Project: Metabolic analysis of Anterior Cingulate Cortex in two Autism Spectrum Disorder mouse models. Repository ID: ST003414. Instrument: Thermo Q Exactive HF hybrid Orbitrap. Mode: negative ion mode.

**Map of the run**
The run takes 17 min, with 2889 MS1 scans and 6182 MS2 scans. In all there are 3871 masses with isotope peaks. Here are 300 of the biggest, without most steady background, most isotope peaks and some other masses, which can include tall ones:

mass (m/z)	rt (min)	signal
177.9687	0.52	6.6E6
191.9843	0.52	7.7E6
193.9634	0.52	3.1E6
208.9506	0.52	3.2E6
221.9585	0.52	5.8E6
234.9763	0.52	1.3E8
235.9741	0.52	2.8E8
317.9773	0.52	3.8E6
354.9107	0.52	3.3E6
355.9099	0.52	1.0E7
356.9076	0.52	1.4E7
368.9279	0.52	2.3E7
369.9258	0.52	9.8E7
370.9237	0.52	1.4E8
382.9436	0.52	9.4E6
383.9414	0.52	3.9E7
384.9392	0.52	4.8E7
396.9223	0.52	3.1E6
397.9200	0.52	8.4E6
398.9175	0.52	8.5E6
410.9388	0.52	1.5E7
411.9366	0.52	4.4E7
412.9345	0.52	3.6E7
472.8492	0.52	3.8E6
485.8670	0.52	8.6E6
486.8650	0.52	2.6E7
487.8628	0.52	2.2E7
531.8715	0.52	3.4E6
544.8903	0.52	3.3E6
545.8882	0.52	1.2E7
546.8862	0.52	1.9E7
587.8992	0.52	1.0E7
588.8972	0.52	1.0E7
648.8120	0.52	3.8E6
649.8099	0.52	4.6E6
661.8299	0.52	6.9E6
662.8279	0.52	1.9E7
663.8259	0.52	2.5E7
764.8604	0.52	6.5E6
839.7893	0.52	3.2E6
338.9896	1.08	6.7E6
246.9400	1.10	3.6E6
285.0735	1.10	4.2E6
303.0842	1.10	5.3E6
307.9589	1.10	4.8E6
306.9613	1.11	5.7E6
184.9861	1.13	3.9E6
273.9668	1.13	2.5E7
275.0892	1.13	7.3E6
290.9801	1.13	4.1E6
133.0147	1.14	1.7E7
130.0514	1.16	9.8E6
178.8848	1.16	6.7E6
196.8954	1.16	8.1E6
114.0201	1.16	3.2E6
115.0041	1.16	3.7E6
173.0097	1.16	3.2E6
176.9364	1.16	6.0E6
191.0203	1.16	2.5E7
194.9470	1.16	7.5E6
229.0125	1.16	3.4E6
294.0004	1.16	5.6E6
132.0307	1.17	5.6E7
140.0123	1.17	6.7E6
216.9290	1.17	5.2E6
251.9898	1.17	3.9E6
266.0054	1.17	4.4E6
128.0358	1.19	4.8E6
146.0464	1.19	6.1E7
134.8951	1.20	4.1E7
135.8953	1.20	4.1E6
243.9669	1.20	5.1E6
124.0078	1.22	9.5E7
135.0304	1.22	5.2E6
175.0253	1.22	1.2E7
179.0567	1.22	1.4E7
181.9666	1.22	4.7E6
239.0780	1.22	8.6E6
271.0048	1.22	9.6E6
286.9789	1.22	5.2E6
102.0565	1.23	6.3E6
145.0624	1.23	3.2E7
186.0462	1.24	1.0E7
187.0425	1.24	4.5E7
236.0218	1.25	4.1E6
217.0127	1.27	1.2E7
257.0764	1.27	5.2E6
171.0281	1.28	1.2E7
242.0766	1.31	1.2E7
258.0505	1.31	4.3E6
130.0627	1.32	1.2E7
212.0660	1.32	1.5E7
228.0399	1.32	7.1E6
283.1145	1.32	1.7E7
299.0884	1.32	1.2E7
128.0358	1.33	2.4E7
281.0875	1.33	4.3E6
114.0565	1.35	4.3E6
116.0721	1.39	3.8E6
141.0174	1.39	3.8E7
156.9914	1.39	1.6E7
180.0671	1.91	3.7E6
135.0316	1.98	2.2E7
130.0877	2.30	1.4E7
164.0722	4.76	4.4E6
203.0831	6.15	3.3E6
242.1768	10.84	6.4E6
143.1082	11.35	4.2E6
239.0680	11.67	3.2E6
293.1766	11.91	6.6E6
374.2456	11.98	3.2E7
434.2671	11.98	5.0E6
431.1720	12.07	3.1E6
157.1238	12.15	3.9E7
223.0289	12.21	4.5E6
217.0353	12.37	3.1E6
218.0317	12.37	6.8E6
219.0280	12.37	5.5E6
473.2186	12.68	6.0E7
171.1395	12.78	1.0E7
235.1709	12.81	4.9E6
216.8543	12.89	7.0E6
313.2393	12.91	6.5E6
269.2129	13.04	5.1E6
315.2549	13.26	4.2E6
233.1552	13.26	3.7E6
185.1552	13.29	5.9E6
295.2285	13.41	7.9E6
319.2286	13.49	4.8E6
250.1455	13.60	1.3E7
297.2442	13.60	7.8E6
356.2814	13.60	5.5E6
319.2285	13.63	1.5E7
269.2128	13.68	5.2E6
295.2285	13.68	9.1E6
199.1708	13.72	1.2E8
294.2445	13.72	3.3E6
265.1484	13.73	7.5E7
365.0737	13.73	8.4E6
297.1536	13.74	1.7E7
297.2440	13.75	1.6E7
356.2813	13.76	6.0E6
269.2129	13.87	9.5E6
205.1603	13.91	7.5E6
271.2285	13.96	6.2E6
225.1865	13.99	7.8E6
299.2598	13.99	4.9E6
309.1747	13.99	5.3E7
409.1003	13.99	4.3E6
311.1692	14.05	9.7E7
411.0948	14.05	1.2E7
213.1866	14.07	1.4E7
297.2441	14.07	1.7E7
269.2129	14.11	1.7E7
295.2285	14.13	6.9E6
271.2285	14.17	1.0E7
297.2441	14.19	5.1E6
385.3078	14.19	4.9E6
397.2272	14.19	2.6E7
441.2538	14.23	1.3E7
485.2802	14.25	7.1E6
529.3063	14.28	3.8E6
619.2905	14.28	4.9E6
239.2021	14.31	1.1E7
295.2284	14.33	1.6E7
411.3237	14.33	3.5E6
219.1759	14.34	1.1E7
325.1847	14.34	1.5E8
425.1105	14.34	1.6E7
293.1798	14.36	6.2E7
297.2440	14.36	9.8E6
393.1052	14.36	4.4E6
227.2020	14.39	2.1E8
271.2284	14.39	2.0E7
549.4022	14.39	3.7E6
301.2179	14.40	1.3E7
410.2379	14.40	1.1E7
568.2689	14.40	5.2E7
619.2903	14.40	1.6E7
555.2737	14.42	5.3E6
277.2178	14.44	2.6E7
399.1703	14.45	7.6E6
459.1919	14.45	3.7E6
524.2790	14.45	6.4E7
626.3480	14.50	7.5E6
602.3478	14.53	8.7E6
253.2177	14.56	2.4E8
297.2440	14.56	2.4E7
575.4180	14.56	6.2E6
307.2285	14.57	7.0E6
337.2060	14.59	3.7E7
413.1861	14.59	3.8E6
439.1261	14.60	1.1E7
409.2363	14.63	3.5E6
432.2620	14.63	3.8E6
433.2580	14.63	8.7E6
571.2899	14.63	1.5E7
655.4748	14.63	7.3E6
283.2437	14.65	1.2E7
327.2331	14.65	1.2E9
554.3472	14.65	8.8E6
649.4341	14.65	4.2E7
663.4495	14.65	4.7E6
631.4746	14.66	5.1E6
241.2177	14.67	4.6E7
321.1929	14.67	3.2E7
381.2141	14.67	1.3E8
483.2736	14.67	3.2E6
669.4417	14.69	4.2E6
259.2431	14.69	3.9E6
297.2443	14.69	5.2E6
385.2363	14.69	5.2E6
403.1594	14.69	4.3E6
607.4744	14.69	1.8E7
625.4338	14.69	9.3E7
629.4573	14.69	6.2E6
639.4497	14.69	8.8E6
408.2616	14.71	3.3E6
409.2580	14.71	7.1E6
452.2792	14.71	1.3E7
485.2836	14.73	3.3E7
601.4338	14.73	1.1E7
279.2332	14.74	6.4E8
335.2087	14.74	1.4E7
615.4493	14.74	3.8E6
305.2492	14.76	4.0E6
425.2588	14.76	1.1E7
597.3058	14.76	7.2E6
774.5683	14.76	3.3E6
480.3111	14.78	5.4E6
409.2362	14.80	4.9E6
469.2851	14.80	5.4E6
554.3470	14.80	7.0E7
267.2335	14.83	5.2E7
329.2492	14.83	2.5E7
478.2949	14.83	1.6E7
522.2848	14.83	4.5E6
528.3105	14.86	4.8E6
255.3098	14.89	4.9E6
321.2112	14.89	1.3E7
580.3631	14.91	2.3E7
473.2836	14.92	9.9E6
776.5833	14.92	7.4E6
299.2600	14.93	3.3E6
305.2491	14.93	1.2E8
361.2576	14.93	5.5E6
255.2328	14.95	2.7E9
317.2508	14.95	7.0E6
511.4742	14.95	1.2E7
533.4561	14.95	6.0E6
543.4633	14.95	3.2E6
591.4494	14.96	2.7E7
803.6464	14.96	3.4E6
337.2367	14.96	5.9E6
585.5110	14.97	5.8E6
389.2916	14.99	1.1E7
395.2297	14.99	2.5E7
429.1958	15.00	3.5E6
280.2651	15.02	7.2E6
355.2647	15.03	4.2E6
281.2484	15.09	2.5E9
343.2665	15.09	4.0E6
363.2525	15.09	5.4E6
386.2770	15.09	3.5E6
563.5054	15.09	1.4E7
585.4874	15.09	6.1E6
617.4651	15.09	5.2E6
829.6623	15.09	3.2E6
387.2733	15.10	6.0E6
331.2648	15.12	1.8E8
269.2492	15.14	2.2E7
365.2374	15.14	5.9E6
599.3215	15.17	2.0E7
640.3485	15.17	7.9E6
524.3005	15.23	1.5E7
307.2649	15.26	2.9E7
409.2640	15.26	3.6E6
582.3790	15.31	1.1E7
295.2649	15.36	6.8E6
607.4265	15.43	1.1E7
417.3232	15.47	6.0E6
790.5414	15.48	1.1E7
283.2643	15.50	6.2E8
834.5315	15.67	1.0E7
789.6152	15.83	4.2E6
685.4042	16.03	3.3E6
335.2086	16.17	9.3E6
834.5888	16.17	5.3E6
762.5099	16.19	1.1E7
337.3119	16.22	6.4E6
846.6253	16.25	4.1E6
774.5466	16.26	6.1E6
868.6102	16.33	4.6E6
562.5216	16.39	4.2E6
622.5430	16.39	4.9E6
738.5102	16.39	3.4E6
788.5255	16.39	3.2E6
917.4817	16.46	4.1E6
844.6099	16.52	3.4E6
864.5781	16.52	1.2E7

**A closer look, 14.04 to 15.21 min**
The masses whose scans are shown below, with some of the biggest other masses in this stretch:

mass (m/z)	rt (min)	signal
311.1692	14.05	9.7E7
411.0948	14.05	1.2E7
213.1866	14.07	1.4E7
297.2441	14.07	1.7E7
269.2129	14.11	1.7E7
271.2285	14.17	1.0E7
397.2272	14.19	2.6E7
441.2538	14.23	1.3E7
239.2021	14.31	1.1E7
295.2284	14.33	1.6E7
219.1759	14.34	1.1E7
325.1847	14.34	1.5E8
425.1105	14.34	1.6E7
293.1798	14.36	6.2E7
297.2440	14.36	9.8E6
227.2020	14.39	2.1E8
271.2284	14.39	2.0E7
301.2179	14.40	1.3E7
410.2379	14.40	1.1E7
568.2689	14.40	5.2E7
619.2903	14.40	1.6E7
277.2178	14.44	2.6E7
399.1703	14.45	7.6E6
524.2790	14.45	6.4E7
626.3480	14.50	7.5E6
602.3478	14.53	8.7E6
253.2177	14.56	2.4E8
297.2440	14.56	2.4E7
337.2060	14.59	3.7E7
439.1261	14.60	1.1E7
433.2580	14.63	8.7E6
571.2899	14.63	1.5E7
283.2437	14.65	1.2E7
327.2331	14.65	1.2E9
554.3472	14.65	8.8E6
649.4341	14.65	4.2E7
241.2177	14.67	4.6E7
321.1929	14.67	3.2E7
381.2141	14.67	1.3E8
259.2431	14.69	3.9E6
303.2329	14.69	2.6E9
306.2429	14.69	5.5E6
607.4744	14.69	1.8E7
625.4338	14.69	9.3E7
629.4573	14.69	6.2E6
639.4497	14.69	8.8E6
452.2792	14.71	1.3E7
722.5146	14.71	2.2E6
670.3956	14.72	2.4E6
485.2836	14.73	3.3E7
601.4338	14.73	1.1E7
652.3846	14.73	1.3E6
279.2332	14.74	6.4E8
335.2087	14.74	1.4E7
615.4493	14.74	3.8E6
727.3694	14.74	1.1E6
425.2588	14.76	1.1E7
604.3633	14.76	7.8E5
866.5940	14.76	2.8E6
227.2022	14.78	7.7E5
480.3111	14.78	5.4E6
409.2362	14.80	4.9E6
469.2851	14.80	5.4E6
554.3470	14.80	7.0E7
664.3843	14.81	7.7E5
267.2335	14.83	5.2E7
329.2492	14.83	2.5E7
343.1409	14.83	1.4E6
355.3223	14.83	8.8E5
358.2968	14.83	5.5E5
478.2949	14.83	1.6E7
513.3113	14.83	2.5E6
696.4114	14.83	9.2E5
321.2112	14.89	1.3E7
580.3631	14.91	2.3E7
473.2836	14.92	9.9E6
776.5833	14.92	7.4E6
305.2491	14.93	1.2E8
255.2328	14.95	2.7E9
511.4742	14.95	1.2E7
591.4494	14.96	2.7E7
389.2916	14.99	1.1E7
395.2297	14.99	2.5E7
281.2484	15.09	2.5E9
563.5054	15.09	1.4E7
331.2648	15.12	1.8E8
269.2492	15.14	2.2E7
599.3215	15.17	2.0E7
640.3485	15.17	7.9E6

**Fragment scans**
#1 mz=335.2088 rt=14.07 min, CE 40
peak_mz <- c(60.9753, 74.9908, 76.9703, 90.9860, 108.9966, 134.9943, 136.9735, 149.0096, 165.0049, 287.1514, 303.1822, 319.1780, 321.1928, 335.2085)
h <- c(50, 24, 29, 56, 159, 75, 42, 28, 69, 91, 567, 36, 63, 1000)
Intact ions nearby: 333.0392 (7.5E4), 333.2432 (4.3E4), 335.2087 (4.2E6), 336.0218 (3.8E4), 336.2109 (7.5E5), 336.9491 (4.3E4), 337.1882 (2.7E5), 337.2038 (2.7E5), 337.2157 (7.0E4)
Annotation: Precursor loses CH4O to 303.1822. Ranked ion formulas (unconfirmed): C16H31O7-, score 0.88. If right, neutral C16H32O7, [M-H]-. If C16H31O7-: assigned ions: 321.1928 C15H29O7-, 319.1780 C15H27O7-, 303.1822 C15H27O6-, 287.1514 C14H23O6-, 165.0049 C4H5O7-, 149.0096 C4H5O6-, 134.9943 C3H3O6-. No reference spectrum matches.

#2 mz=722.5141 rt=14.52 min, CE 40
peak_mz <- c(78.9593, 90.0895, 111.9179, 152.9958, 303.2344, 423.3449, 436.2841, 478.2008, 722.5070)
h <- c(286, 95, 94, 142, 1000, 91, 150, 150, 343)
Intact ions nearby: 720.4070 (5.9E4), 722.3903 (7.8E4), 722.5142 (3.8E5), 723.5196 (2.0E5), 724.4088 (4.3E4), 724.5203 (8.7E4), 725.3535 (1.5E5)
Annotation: The ion is C41H73NO7P-.
Peaks:
722.5070 precursor
436.2841 C21H43NO6P-
303.2344 C20H31O2-
152.9958 C3H6O5P-
78.9593 O3P-

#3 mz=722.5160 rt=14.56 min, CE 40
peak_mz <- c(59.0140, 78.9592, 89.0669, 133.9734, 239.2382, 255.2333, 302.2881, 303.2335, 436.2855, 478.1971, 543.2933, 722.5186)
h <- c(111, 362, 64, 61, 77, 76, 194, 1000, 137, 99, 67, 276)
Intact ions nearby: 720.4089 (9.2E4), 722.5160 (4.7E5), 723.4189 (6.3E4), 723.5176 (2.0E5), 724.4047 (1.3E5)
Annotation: Ion C41H73NO7P-, likely [M-H]- of C41H74NO7P; structure open. Class: Glycerophospholipids.
Peaks:
722.5186 precursor
436.2855 C21H43NO6P-
303.2335 C20H31O2-
255.2333 C16H31O2-
239.2382 C16H31O-
78.9592 O3P-
59.0140 C2H3O2-

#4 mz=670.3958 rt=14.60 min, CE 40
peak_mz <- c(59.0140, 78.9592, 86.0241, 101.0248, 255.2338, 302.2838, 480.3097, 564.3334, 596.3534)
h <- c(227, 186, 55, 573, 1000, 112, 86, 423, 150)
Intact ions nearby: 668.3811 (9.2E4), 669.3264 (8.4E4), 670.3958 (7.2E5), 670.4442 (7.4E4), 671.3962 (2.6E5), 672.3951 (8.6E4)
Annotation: Ion formula probably C31H61NO12P-. This ion alone may not settle the call.
Peaks:
564.3334 C27H51NO9P-
480.3097 C23H47NO7P-
255.2338 C16H31O2-
101.0248 C4H5O3-
86.0241 C3H4NO2-
78.9592 O3P-
59.0140 C2H3O2-

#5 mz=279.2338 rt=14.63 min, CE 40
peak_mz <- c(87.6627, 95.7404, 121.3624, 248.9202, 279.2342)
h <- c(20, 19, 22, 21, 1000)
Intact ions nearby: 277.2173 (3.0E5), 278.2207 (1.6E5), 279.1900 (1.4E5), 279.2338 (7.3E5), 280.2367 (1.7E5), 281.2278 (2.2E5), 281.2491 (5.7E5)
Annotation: Ion formula probably C18H31O2-. This scan alone may not settle the call.

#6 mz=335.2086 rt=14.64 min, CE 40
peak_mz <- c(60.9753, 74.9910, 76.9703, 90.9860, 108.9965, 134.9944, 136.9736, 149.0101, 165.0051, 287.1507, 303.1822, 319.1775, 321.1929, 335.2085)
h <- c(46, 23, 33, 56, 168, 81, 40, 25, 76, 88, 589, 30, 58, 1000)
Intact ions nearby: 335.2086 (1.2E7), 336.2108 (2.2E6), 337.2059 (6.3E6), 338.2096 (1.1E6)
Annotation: Ion formula probably C16H31O7-. This ion alone may not settle the call.
Peaks:
335.2085 precursor
321.1929 C15H29O7- (CH2 lost)
319.1775 C15H27O7- (CH4 lost)
303.1822 C15H27O6- (CH4O lost)
287.1507 C14H23O6-
165.0051 C4H5O7-
149.0101 C4H5O6-
134.9944 C3H3O6-

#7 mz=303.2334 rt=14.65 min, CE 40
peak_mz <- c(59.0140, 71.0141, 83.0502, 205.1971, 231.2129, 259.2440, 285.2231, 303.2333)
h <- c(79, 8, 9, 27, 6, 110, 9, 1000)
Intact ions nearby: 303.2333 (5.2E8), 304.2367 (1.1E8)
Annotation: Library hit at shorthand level: FA 20:4 | C20H32O2 | [M-H]-. The chain is known only by its carbons and double bonds.
Peaks:
303.2333 precursor
285.2231 C20H29O- (H2O lost)
259.2440 C19H31- (CO2 lost)
231.2129 C17H27- (C3H4O2 lost)
205.1971 C15H25- (C5H6O2 lost)
83.0502 C5H7O-
71.0141 C3H3O2-
59.0140 C2H3O2-

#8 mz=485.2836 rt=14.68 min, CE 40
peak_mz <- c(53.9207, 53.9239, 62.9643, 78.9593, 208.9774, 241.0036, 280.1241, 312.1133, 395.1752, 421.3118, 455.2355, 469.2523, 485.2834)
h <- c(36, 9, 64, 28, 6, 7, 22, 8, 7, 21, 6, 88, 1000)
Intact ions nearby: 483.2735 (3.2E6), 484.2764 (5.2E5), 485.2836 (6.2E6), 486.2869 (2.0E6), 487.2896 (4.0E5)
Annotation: Tentatively CC(C)(C)c1cc2c(c(C(C)(C)C)c1)OP(=O)(O)Oc1c(cc(C(C)(C)C)cc1C(C)(C)C)C2 (C29H43O4P, [M-H]-). Class: Organic phosphoric acids and derivatives.
Peaks:
485.2834 precursor
469.2523 C28H38O4P- (CH4 lost)
455.2355 C27H36O4P- (C2H6 lost)
280.1241 C15H21O3P-•
78.9593 O3P-
Candidates for C29H43O4P [M-H]-, with the chance of each:
CC(C)(C)c1cc2c(c(C(C)(C)C)c1)OP(=O)(O)Oc1c(cc(C(C)(C)C)cc1C(C)(C)C)C2 (0.65)
something else (0.35)

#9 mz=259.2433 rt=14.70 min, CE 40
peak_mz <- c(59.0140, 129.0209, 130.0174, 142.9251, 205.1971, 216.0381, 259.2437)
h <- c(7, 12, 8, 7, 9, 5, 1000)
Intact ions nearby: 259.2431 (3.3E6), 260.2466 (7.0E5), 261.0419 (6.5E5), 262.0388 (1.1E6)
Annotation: Elutes with scan 7, whose fragments include this mass, so it may be a piece formed before the scan. Without that clue: The ion is C19H31-. May be an in-source fragment.

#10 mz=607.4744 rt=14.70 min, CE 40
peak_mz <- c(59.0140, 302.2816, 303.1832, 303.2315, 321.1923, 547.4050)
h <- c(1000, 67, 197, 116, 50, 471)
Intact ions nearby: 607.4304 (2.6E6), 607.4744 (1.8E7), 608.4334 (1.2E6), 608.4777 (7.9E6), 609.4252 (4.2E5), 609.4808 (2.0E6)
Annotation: Ion formula probably C40H63O4-.
Peaks:
59.0140 C2H3O2-
Candidates for C20H32O2 [2M-H]-, with the chance of each:
2-Ketoepimanool, C=CC(C)(O)CCC1C(=C)CCC2C(C)(C)CC(=O)CC12C (0.09)
CC1=CCCC(C)(O)C2C=C(C(C)C)CC(O2)C(C)=CCC1 (0.07)
C=C1COC2CC1CCC(C)=CCCC(C)=CCCC2(C)O (0.04)
something else (0.80)

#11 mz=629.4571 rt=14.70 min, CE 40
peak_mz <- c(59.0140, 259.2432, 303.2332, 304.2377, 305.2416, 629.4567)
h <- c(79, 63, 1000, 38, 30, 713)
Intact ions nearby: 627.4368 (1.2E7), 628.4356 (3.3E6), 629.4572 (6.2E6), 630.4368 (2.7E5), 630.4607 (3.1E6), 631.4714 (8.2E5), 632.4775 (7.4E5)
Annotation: Elutes with scan 7, and together they fit one molecule, C20H32O2, as [M-H]- there and [2M+Na-2H]- here. That would make the ion C40H62NaO4-.
Peaks:
629.4567 precursor
303.2332 C20H31O2-
259.2432 C19H31-
59.0140 C2H3O2-

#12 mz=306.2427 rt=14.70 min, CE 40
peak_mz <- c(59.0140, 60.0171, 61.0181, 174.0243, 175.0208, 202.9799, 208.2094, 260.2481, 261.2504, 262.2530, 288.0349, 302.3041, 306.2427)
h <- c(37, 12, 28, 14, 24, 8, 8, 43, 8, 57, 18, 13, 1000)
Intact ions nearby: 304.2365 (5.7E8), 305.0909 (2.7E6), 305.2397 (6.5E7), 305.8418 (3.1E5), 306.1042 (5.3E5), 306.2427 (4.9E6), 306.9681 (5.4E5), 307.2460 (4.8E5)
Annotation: Precursor loses CO2 to 262.2530. No confident formula. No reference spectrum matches.

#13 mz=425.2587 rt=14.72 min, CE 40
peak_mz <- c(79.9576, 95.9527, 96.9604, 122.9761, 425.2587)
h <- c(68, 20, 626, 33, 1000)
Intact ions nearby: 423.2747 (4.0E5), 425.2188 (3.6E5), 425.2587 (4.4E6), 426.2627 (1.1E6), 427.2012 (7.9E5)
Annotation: Tentatively 2-[2-(2-tetradecoxyethoxy)ethoxy]ethyl hydrogen sulfate, CCCCCCCCCCCCCCOCCOCCOCCOS(=O)(=O)O or a related isomer (C20H42O7S, [M-H]-). Class: Organic sulfuric acids and derivatives.
Peaks:
425.2587 precursor
122.9761 C2H3O4S-
96.9604 HO4S-

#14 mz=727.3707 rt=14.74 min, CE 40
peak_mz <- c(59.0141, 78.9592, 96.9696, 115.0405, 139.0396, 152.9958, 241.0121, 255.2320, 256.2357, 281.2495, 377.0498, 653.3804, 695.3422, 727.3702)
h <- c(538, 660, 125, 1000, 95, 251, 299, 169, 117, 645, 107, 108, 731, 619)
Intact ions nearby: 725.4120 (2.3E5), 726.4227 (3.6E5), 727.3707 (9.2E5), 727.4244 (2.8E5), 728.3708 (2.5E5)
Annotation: No confident formula. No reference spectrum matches.

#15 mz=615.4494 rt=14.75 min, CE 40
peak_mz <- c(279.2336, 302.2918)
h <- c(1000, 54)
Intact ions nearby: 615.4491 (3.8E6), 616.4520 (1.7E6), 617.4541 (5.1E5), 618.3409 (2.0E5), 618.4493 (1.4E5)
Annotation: Ranked ion formulas (unconfirmed): C34H63O9-, score 0.76. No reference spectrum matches.

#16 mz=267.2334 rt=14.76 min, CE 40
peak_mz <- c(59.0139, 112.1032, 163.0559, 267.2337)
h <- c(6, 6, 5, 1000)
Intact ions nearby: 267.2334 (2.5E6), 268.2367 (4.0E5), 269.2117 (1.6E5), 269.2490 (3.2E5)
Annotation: Ion formula probably C17H31O2-. This ion alone may not settle the call.

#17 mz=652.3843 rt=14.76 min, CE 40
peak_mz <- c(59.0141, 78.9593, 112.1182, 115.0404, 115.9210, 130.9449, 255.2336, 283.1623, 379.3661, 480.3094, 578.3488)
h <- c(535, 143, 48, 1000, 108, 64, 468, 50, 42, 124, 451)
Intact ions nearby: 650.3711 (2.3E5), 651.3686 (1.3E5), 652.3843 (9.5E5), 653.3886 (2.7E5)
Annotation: The ion is C31H59NO11P-. Class: Glycerophospholipids.
Peaks:
578.3488 C28H53NO9P- (C3H6O2 lost)
480.3094 C23H47NO7P-
255.2336 C16H31O2-
115.0404 C5H7O3-
78.9593 O3P-
59.0141 C2H3O2-

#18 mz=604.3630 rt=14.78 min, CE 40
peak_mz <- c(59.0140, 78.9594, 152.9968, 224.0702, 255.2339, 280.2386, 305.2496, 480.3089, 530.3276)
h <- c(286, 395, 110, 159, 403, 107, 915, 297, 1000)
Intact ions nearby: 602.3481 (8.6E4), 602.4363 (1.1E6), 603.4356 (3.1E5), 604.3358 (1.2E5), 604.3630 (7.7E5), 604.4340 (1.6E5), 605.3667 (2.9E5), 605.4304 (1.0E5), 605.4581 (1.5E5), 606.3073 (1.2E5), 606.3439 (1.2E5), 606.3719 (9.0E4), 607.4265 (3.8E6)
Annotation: Tentatively the lipid LPC 20:3 (C28H52NO7P, [M+CH3COO]-).
Peaks:
530.3276 C27H49NO7P- (C3H6O2 lost)
305.2496 C20H33O2-
255.2339 C16H31O2-
224.0702 C7H15NO5P-
152.9968 C3H6O5P-
78.9594 O3P-
59.0140 C2H3O2-

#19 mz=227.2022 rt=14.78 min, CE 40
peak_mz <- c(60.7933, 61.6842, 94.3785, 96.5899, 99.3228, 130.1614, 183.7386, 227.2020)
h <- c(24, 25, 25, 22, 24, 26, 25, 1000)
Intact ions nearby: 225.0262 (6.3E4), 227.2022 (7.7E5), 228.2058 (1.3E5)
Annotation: Ion formula probably C14H27O2-. This scan alone may not settle the call.

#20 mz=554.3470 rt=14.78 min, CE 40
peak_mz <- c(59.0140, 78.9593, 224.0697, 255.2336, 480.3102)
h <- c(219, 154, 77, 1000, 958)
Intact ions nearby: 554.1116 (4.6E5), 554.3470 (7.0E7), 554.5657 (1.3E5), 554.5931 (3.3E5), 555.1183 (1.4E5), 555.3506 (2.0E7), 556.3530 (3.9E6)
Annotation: Likely the lipid LPC 16:0 (C24H50NO7P, [M+CH3COO]-).
Peaks:
480.3102 C23H47NO7P- (C3H6O2 lost)
255.2336 C16H31O2-
224.0697 C7H15NO5P-
78.9593 O3P-
59.0140 C2H3O2-

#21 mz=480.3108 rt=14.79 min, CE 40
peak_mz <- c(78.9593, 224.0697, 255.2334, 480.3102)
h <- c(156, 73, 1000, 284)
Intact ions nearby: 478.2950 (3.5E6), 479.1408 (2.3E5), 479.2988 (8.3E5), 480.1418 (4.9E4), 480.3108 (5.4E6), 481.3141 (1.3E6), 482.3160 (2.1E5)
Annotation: Elutes with scan 20, whose fragments include this mass, so it may be a piece formed before the scan. Going by this scan only: The ion is C23H47NO7P-.
Peaks:
480.3102 precursor
255.2334 C16H31O2-
224.0697 C7H15NO5P-
78.9593 O3P-

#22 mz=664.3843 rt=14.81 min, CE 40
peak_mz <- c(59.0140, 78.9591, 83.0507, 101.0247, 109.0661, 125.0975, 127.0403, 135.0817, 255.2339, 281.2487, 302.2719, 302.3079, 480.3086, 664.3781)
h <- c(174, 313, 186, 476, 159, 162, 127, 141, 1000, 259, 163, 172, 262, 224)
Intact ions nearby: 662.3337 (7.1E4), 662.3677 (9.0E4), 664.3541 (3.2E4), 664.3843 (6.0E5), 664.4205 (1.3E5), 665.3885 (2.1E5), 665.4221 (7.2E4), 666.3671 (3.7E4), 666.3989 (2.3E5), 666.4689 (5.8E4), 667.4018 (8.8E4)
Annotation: The ion is C32H59NO11P-. Class: Glycerophospholipids.
Peaks:
664.3781 precursor
302.3079 C18H40NO2-
302.2719 C17H36NO3-
281.2487 C18H33O2-
255.2339 C16H31O2-
135.0817 C9H11O-
127.0403 C6H7O3-
125.0975 C8H13O-
109.0661 C7H9O-
101.0247 C4H5O3-
83.0507 C5H7O-
78.9591 O3P-
59.0140 C2H3O2-

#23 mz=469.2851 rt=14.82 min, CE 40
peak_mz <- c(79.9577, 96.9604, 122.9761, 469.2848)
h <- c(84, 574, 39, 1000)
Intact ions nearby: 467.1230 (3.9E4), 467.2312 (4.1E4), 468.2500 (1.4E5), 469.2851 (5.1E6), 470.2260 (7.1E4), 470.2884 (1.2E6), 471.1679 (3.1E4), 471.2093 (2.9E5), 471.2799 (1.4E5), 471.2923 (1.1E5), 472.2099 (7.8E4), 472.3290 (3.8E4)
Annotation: Tentatively CCCCCCCCCCCCCCOCCOCCOCCOCCOS(=O)(=O)O or a related isomer (C22H46O8S, [M-H]-). Class: Organic sulfuric acids and derivatives.
Peaks:
469.2848 precursor
122.9761 C2H3O4S-
96.9604 HO4S-

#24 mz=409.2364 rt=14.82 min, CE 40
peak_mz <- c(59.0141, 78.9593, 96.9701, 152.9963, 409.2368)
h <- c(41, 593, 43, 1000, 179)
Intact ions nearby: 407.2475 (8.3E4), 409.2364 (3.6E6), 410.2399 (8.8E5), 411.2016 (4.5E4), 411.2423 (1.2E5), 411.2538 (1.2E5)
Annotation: Likely the lipid LPA 16:0 (C19H39O7P, [M-H]-).
Peaks:
409.2368 precursor
152.9963 C3H6O5P-
96.9701 H2O4P-
78.9593 O3P-
59.0141 C2H3O2-

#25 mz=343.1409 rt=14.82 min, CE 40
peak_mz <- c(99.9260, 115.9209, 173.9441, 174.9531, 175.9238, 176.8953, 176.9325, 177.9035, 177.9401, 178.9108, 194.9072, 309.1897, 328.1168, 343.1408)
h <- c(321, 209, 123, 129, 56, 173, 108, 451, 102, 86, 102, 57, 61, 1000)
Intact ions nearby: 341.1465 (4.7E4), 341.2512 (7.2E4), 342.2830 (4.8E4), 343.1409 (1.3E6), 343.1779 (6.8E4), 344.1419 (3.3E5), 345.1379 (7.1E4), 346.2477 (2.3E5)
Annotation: Likely metal adduct ion.

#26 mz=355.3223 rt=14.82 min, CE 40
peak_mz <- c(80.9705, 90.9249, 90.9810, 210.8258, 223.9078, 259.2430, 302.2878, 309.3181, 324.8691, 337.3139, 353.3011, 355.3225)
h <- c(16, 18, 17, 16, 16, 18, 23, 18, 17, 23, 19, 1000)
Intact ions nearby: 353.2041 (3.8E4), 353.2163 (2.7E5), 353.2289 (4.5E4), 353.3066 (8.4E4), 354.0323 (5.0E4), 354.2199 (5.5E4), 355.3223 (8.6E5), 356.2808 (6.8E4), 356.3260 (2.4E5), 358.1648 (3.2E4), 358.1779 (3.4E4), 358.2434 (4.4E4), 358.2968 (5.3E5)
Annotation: Ion formula probably C22H43O3-.

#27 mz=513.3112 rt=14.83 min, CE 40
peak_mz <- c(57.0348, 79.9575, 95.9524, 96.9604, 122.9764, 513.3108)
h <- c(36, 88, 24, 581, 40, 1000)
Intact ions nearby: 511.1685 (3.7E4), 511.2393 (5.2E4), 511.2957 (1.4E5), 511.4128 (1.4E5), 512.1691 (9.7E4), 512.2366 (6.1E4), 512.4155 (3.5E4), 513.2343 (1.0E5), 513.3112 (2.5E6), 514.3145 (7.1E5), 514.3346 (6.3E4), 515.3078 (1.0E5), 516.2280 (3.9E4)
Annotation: Tentatively CCCCCCCCCCCCCCOCCOCCOCCOCCOCCOS(=O)(=O)O or a related isomer (C24H50O9S, [M-H]-).
Peaks:
513.3108 precursor
122.9764 C2H3O4S-
96.9604 HO4S-
57.0348 C3H5O-
Candidates for C24H50O9S [M-H]-, with the chance of each:
CCCCCCCCCCCCCCOCCOCCOCCOCCOCCOS(=O)(=O)O (0.26)
CCCCCCCCCCCCOCC(C)OCC(C)OCCOCCOCCOS(=O)(=O)O (in silico) (0.04)
something else (0.70)

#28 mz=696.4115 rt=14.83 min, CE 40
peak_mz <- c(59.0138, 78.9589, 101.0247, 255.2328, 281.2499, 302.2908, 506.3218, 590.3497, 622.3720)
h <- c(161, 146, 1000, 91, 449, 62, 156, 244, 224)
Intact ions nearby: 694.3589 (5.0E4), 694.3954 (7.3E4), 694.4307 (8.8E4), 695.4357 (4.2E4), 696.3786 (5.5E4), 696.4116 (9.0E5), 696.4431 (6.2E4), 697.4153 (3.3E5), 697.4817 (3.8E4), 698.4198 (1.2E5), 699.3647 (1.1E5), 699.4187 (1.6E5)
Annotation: Ion formula probably C33H63NO12P-. This ion alone may not settle the call.
Peaks:
590.3497 C29H53NO9P-
281.2499 C18H33O2-
255.2328 C16H31O2-
101.0247 C4H5O3-
78.9589 O3P-
59.0138 C2H3O2-

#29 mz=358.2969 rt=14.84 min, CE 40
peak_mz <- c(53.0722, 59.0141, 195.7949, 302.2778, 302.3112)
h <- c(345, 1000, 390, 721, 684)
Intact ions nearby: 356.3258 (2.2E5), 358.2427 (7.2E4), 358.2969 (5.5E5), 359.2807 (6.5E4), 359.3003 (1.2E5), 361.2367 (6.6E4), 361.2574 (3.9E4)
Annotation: The ion is C20H40NO4-. Some main peaks are unassigned, so the spectrum may be mixed.

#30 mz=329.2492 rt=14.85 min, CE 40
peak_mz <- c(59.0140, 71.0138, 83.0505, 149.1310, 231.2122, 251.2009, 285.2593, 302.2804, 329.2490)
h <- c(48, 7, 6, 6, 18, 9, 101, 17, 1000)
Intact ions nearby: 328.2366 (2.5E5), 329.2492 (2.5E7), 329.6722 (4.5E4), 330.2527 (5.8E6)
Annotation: Ion C22H33O2-, likely [M-H]- of C22H34O2; structure open. Class: Fatty Acyls.
Peaks:
329.2490 precursor
285.2593 C21H33- (CO2 lost)
231.2122 C17H27- (C5H6O2 lost)
83.0505 C5H7O-
71.0138 C3H3O2-
59.0140 C2H3O2-

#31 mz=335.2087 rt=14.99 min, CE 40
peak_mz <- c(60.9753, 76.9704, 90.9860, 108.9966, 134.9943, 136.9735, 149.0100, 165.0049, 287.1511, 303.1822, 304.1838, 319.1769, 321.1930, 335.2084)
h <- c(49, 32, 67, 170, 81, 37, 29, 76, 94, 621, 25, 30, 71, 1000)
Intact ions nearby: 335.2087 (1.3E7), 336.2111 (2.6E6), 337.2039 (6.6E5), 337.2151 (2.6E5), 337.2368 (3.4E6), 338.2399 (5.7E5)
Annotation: Ion formula probably C16H31O7-. This ion alone may not settle the call.
Peaks:
335.2084 precursor
321.1930 C15H29O7- (CH2 lost)
319.1769 C15H27O7- (CH4 lost)
303.1822 C15H27O6- (CH4O lost)
287.1511 C14H23O6-
165.0049 C4H5O7-
149.0100 C4H5O6-
134.9943 C3H3O6-

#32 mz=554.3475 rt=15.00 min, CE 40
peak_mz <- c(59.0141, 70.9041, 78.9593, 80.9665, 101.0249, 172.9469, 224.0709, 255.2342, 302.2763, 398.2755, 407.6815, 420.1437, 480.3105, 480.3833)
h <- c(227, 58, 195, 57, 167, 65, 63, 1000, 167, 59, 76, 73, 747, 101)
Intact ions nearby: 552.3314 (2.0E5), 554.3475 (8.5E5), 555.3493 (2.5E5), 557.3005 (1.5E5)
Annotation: Likely the lipid LPC 16:0 (C24H50NO7P, [M+CH3COO]-).
Peaks:
480.3105 C23H47NO7P- (C3H6O2 lost)
255.2342 C16H31O2-
224.0709 C7H15NO5P-
101.0249 C4H5O3-
78.9593 O3P-
59.0141 C2H3O2-

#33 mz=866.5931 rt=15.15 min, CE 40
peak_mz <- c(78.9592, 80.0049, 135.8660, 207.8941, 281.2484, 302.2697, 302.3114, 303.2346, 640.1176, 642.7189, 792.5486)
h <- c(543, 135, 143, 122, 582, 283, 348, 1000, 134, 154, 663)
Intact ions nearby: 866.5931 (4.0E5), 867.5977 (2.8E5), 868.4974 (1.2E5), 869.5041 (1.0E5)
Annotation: Ion C48H85NO10P-, likely [M+CH3COO]- of C46H82NO8P; structure open.

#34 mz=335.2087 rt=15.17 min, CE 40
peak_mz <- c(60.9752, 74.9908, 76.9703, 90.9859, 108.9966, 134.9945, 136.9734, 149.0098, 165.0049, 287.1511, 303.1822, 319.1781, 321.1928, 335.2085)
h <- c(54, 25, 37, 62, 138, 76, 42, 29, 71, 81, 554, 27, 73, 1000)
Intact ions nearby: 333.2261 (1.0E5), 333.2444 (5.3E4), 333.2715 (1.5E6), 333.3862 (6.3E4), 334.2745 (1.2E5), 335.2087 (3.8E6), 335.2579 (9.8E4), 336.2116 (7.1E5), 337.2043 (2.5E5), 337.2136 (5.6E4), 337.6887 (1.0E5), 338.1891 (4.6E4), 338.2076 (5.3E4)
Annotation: Ion formula probably C16H31O7-. This ion alone may not settle the call.
Peaks:
335.2085 precursor
321.1928 C15H29O7- (CH2 lost)
319.1781 C15H27O7- (CH4 lost)
303.1822 C15H27O6- (CH4O lost)
287.1511 C14H23O6-
165.0049 C4H5O7-
149.0098 C4H5O6-
134.9945 C3H3O6-

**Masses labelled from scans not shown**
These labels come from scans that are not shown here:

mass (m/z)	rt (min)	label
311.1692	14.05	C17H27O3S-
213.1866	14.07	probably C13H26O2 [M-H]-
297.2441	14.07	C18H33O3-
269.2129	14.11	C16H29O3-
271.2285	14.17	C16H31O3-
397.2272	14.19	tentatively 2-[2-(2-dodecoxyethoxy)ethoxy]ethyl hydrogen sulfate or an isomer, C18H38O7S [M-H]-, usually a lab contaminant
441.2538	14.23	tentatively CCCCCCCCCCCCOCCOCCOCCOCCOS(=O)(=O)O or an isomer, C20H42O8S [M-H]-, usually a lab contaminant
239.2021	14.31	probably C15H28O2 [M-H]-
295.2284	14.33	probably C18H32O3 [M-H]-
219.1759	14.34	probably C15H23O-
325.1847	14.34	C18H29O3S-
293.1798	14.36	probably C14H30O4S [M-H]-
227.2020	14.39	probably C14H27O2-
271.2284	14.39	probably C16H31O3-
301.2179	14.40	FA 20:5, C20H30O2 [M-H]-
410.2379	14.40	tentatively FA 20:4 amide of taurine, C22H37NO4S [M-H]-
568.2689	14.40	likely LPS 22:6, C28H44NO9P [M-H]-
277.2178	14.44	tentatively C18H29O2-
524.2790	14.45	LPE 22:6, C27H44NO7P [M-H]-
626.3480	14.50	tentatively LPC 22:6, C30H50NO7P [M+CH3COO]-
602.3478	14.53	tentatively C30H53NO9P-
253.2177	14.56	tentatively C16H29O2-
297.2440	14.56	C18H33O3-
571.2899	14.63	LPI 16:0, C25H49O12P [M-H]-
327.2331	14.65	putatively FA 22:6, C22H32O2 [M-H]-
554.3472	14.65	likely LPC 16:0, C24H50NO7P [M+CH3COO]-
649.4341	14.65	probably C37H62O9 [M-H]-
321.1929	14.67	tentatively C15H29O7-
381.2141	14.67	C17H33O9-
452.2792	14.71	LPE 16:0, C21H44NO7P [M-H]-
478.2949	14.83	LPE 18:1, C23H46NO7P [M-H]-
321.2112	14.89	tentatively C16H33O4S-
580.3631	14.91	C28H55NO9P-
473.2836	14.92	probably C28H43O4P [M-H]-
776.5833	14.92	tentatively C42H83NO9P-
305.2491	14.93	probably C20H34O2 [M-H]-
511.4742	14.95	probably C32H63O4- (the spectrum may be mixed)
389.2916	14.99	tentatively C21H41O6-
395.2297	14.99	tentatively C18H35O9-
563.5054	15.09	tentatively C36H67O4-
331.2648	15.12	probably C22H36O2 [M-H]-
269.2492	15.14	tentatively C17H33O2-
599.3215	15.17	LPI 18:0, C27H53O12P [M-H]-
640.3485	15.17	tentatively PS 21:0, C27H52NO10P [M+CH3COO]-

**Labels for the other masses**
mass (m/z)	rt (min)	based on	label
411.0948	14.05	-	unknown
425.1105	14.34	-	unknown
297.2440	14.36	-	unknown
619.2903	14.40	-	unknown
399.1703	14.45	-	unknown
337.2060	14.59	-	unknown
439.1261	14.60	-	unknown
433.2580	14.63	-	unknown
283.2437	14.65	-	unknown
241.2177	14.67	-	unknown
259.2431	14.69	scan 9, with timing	C19H31-, probably an in-source fragment of the molecule that gives 303.2329 (putatively FA 20:4)
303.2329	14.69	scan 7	putatively FA 20:4, C20H32O2 [M-H]-
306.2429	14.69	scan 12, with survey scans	probably an isotope peak of 303.2329
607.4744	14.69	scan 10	tentatively C40H63O4-
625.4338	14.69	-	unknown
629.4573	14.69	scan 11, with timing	probably [2M+Na-2H]- of the molecule that gives 303.2329 (putatively FA 20:4)
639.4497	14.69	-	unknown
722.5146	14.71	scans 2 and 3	probably C41H74NO7P [M-H]-
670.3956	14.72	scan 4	tentatively C31H61NO12P-
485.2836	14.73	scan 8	tentatively CC(C)(C)c1cc2c(c(C(C)(C)C)c1)OP(=O)(O)Oc1c(cc(C(C)(C)C)cc1C(C)(C)C)C2, C29H43O4P [M-H]-, usually a lab contaminant
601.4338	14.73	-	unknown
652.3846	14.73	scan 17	C31H59NO11P-
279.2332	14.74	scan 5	tentatively C18H31O2-
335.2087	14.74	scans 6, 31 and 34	tentatively C16H31O7-
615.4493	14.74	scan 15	unknown
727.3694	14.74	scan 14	unknown
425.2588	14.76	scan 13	tentatively 2-[2-(2-tetradecoxyethoxy)ethoxy]ethyl hydrogen sulfate or an isomer, C20H42O7S [M-H]-, usually a lab contaminant
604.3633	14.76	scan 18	tentatively LPC 20:3, C28H52NO7P [M+CH3COO]-
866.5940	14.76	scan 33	probably C46H82NO8P [M+CH3COO]-
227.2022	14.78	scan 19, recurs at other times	tentatively C14H27O2- (perhaps background, or a peak's tail)
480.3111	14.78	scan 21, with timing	C23H47NO7P-, probably an in-source fragment of the molecule that gives 554.3470 (likely LPC 16:0)
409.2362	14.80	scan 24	likely LPA 16:0, C19H39O7P [M-H]-
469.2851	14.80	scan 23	tentatively CCCCCCCCCCCCCCOCCOCCOCCOCCOS(=O)(=O)O or an isomer, C22H46O8S [M-H]-, usually a lab contaminant
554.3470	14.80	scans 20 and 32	likely LPC 16:0, C24H50NO7P [M+CH3COO]-
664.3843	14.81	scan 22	C32H59NO11P-
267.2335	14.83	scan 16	tentatively C17H31O2-
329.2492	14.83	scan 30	probably C22H34O2 [M-H]-
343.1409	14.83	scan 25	probably a metal adduct ion
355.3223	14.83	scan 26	tentatively C22H43O3-
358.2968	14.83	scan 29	probably C20H40NO4- (the spectrum may be mixed)
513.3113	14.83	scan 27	tentatively CCCCCCCCCCCCCCOCCOCCOCCOCCOCCOS(=O)(=O)O or an isomer, C24H50O9S [M-H]-, usually a lab contaminant
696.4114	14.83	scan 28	tentatively C33H63NO12P-
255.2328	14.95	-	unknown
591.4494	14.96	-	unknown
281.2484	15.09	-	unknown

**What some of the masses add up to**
- At 14.69 min, 3 masses probably come from one molecule, putatively FA 20:4 (C20H32O2): 303.2329 [M-H]-, 629.4573 [2M+Na-2H]- and 259.2431 fragment.
- At 14.80 min, 2 masses probably come from one molecule, likely LPC 16:0 (C24H50NO7P): 554.3470 [M+CH3COO]- and 480.3111 fragment.